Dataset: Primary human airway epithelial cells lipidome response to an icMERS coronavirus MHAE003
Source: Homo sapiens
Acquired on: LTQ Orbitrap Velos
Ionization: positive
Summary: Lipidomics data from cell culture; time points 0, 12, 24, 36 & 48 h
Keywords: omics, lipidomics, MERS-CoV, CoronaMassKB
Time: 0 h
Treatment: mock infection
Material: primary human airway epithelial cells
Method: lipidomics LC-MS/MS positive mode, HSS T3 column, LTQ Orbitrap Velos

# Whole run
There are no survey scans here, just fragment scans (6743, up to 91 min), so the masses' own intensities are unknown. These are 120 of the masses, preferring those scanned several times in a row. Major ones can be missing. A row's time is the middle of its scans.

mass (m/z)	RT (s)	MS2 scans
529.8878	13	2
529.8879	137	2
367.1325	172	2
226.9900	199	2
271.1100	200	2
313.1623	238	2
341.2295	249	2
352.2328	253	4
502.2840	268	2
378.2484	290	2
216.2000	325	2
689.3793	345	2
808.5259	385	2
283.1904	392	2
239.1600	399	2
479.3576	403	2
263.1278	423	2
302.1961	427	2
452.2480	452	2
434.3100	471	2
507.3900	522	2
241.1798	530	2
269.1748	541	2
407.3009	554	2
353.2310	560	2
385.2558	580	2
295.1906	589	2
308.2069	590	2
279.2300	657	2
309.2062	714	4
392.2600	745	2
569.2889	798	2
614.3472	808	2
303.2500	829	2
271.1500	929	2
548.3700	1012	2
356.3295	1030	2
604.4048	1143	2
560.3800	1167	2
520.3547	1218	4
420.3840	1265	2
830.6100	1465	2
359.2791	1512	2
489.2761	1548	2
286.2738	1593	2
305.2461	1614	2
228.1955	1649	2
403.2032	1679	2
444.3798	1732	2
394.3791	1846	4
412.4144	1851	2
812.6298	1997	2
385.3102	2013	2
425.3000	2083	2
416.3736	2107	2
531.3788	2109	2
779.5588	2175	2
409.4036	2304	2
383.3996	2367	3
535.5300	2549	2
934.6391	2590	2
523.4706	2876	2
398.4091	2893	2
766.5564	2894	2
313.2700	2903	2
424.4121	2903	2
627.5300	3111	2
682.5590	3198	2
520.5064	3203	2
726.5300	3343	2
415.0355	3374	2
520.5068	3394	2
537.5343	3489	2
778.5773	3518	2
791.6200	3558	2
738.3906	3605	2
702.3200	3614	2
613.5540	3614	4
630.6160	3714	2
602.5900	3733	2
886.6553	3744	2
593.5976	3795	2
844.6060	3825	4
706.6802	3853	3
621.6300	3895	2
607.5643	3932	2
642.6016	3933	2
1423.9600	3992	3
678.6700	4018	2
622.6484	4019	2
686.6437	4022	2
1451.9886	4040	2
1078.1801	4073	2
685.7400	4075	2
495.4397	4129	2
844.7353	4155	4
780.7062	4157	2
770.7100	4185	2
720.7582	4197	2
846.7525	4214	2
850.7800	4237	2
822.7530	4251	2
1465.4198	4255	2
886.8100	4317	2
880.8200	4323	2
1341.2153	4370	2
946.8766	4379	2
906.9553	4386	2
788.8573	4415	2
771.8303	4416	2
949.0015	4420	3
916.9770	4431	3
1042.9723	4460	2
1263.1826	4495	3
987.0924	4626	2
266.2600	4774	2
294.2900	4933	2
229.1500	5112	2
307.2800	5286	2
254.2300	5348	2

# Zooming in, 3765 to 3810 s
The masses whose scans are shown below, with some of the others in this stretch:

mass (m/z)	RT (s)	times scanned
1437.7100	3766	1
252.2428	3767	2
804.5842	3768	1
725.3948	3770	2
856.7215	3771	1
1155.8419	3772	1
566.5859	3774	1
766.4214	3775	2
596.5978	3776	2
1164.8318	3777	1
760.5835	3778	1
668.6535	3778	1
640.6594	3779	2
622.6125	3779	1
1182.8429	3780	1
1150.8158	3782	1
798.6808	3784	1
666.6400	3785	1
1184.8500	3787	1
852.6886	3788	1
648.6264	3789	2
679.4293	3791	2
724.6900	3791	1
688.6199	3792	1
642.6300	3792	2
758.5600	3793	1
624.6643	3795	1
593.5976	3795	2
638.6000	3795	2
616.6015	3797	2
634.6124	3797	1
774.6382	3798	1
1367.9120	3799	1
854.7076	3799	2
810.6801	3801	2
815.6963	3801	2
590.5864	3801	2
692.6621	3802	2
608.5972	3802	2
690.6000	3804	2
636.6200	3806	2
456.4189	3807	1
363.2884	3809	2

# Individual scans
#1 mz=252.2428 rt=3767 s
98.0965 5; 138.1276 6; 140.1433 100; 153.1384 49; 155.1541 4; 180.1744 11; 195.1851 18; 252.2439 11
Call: Likely formula C15H29N3 ([M+H]+, ion C15H30N3+).
Fragment ions:
- m/z 98.0965 C6H12N+
- m/z 138.1276 C9H16N+
- m/z 140.1433 C9H18N+
- m/z 153.1384 C9H17N2+ loss of C6H13N
- m/z 155.1541 C9H19N2+ loss of C6H11N
- m/z 180.1744 C12H22N+ loss of C3H8N2
- m/z 195.1851 C12H23N2+ loss of C3H7N
- m/z 252.2439 C15H30N3+ (precursor)

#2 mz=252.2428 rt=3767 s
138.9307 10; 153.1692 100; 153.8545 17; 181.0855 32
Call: The ion is C15H30N3+. This scan alone may not settle the call. Some main peaks are unassigned, so the spectrum may be mixed.

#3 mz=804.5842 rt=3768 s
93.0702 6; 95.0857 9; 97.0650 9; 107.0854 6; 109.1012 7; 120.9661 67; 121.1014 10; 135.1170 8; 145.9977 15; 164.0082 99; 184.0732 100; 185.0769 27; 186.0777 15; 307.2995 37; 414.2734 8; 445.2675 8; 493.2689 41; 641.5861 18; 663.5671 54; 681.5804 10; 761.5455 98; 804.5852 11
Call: Ion formula probably C45H84NNaO7P+. Class: Glycerophospholipids.
Fragment ions:
- m/z 93.0702 C7H9+
- m/z 95.0857 C7H11+
- m/z 97.0650 C6H9O+
- m/z 107.0854 C8H11+
- m/z 109.1012 C8H13+
- m/z 121.1014 C9H13+
- m/z 135.1170 C10H15+
- m/z 145.9977 C2H6NNaO3P+
- m/z 164.0082 C2H8NNaO4P+
- m/z 307.2995 C21H39O+
- m/z 414.2734 C20H42NNaO4P+
- m/z 445.2675 C21H43NaO6P+
- m/z 493.2689 C25H43NaO6P+
- m/z 663.5671 C43H76NaO3+
- m/z 761.5455 C43H79NaO7P+ loss of C2H5N
- m/z 804.5852 C45H84NNaO7P+ (precursor)

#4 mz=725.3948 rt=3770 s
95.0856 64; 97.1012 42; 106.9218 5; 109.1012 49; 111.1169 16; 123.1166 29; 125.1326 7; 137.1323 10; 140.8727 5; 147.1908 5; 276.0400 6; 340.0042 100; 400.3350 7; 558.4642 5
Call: Small ions: 137.1323 C10H17+, 125.1326 C9H17+, 123.1166 C9H15+, 111.1169 C8H15+, 109.1012 C8H13+, 97.1012 C7H13+, 95.0856 C7H11+. Formula: undetermined. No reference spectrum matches.

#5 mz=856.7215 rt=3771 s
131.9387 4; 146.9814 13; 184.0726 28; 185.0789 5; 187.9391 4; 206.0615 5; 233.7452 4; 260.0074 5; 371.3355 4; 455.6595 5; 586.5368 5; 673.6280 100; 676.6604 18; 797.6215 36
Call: Ion formula probably C49H99N3O6P+. This ion alone may not settle the call.

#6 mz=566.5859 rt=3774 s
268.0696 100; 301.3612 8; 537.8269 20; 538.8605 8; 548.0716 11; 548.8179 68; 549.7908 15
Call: Ion formula probably C37H76NO2+. This scan alone may not settle the call.

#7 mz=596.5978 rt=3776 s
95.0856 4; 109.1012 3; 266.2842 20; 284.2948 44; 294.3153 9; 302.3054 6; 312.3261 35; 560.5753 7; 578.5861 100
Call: [M+H]+ of Cer 38:0;O2, C38H77NO3; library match, given at the level the spectrum supports.
Fragment ions:
- m/z 95.0856 C7H11+
- m/z 109.1012 C8H13+
- m/z 266.2842 C18H36N+
- m/z 284.2948 C18H38NO+
- m/z 294.3153 C20H40N+
- m/z 302.3054 C18H40NO2+
- m/z 312.3261 C20H42NO+
- m/z 560.5753 C38H74NO+ loss of 2 H2O
- m/z 578.5861 C38H76NO2+ loss of H2O

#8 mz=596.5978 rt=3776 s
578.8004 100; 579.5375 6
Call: Ion formula probably C38H78NO3+. This scan alone may not settle the call. Some main peaks are unassigned, so the spectrum may be mixed.

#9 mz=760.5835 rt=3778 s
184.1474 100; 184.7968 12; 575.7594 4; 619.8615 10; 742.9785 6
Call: Ion formula probably C42H83NO8P+. This scan alone may not settle the call.

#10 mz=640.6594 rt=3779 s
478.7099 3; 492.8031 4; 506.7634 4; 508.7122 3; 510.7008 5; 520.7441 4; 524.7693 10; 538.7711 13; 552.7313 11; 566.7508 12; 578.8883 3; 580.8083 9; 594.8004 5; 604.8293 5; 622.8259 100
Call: Likely inorganic or metal-containing ion.

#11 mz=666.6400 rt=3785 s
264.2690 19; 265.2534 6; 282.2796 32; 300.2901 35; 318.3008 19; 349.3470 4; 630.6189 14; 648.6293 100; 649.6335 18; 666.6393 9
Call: Likely formula C42H83NO4 ([M+H]+, ion C42H84NO4+).
Fragment ions:
- m/z 264.2690 C18H34N+
- m/z 265.2534 C18H33O+
- m/z 282.2796 C18H36NO+
- m/z 300.2901 C18H38NO2+
- m/z 318.3008 C18H40NO3+
- m/z 349.3470 C24H45O+
- m/z 630.6189 C42H80NO2+ loss of 2 H2O
- m/z 648.6293 C42H82NO3+ loss of H2O
- m/z 666.6393 C42H84NO4+ (precursor)

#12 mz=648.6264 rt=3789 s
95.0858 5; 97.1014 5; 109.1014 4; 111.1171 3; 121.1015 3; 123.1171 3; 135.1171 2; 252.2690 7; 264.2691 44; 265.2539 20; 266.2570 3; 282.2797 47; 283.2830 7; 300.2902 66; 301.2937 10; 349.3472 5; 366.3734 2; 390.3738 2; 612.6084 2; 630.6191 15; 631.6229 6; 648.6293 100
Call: Comes out with scan 11, and together they fit one molecule, C42H83NO4, as [M+H]+ there and [M+H-H2O]+ here. From this scan alone: Level 3: Cer 18:1;O2/24:1 | C42H81NO3 | [M+H]+.
Fragment ions:
- m/z 95.0858 C7H11+
- m/z 97.1014 C7H13+
- m/z 109.1014 C8H13+
- m/z 111.1171 C8H15+
- m/z 121.1015 C9H13+
- m/z 252.2690 C17H34N+
- m/z 264.2691 C18H34N+
- m/z 265.2539 C18H33O+
- m/z 282.2797 C18H36NO+
- m/z 300.2902 C18H38NO2+
- m/z 349.3472 C24H45O+
- m/z 630.6191 C42H80NO2+ loss of H2O
- m/z 648.6293 C42H82NO3+ (precursor)

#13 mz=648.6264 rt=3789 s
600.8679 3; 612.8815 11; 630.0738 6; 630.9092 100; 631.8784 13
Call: Appears at about the same time as scan 11, and together they fit one molecule, C42H83NO4, as [M+H]+ there and [M+H-H2O]+ here. The ion is then C42H82NO3+.

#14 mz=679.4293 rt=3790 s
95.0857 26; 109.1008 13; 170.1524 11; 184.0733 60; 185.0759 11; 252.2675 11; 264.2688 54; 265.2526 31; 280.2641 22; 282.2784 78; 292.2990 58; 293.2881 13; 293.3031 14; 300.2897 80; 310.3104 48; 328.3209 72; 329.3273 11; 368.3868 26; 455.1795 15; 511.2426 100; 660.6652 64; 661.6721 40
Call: Small ions: 109.1008 C8H13+, 95.0857 C7H11+. Formula: undetermined. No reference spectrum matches.

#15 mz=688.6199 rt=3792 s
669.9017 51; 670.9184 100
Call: Likely inorganic or metal-containing ion. This scan alone may not settle the call.

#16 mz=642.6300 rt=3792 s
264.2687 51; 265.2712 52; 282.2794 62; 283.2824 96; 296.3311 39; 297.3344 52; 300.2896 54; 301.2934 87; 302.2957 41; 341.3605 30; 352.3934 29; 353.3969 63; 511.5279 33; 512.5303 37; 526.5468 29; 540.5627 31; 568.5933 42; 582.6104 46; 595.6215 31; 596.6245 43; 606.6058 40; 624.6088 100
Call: Neutral losses: CH2O2 to 596.6245, C2H4O2 to 582.6104. Formula: undetermined. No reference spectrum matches.

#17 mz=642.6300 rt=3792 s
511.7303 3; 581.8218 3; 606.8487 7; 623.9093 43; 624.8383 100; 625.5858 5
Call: Likely inorganic or metal-containing ion.

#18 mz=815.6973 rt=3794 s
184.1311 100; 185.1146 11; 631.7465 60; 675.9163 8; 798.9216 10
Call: Ion formula probably C47H96N2O6P+. Some main peaks are unassigned, so the spectrum may be mixed.

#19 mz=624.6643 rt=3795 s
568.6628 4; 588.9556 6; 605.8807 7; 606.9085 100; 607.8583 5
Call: Ion formula probably C41H86NO2+. This scan alone may not settle the call.

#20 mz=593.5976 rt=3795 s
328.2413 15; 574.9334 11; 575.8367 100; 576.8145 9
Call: Likely inorganic or metal-containing ion.

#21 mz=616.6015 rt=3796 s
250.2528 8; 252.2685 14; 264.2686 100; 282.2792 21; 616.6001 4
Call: Lipid: Cer 18:1;O2/23:1 (C41H79NO3, [M+H-H2O]+). Double-bond positions are not determined.
Fragment ions:
- m/z 250.2528 C17H32N+
- m/z 252.2685 C17H34N+
- m/z 264.2686 C18H34N+
- m/z 282.2792 C18H36NO+
- m/z 616.6001 C41H78NO2+ (precursor)

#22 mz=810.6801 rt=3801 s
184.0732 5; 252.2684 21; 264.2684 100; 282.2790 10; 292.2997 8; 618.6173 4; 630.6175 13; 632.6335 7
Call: Fragments are those of a hexosylceramide. Mass fits HexCer 18:1;O2/24:1, C48H91NO8, as [M+H]+.
Fragment ions:
- m/z 252.2684 C17H34N+
- m/z 264.2684 C18H34N+
- m/z 282.2790 C18H36NO+
- m/z 292.2997 C20H38N+
- m/z 630.6175 C42H80NO2+
- m/z 632.6335 C42H82NO2+

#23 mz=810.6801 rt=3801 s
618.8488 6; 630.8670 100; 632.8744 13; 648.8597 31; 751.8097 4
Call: Ion formula probably C48H92NO8+. Some main peaks are unassigned, so the spectrum may be mixed.

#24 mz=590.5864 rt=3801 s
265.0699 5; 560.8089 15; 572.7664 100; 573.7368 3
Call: The ion is C39H76NO2+. This scan alone may not settle the call. Some main peaks are unassigned, so the spectrum may be mixed.

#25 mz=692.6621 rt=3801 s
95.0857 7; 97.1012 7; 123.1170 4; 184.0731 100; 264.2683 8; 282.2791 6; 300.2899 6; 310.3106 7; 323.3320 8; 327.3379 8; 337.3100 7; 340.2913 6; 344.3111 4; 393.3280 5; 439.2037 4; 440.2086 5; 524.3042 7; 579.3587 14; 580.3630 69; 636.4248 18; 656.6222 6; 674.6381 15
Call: Likely inorganic or metal-containing ion. This scan alone may not settle the call.

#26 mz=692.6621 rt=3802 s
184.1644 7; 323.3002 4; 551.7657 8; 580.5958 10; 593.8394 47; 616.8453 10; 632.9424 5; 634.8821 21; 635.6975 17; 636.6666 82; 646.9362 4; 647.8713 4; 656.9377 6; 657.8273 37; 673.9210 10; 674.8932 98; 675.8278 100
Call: Likely inorganic or metal-containing ion.

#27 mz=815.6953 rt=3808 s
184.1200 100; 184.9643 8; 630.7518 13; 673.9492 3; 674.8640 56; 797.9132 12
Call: Ion formula probably C47H96N2O6P+. This scan alone may not settle the call.

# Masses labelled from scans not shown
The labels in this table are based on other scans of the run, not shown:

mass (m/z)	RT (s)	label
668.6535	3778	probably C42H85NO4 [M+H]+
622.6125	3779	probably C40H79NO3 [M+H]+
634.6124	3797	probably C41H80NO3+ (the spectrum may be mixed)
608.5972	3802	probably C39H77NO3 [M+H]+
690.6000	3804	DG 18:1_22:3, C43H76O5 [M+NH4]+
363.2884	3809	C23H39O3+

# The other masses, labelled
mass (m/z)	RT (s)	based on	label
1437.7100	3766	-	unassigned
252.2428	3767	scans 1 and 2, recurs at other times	probably C15H29N3 [M+H]+ (perhaps background, or a peak's tail)
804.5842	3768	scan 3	tentatively C45H84NNaO7P+
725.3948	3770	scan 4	unassigned
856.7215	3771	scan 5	tentatively C49H99N3O6P+
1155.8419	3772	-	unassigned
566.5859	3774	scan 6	tentatively C37H76NO2+
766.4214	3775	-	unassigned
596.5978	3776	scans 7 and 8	putatively Cer 38:0;O2, C38H77NO3 [M+H]+
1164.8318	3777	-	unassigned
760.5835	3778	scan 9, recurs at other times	tentatively C42H83NO8P+ (perhaps background, or a peak's tail)
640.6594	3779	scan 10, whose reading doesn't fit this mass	unassigned
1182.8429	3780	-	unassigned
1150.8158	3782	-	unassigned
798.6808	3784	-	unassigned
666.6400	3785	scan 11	probably C42H83NO4 [M+H]+
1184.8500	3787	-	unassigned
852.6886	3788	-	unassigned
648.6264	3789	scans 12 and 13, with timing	Cer 18:1;O2/24:1, C42H81NO3 [M+H]+, though it may just be [M+H-H2O]+ of the molecule that gives 666.6400 (C42H83NO4)
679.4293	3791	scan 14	unassigned
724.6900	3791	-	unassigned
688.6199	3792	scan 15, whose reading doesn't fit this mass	unassigned
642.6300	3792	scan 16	unassigned
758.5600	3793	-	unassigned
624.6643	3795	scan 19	tentatively C41H86NO2+
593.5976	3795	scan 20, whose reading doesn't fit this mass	unassigned
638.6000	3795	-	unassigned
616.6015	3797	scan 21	Cer 18:1;O2/23:1, C41H79NO3 [M+H-H2O]+
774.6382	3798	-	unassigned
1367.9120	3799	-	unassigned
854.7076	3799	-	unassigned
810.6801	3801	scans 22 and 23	HexCer 18:1;O2/24:1, C48H91NO8 [M+H]+
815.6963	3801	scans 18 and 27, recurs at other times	tentatively C47H96N2O6P+ (the spectrum may be mixed) (perhaps background, or a peak's tail)
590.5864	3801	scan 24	probably C39H76NO2+ (the spectrum may be mixed)
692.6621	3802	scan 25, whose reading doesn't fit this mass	unassigned
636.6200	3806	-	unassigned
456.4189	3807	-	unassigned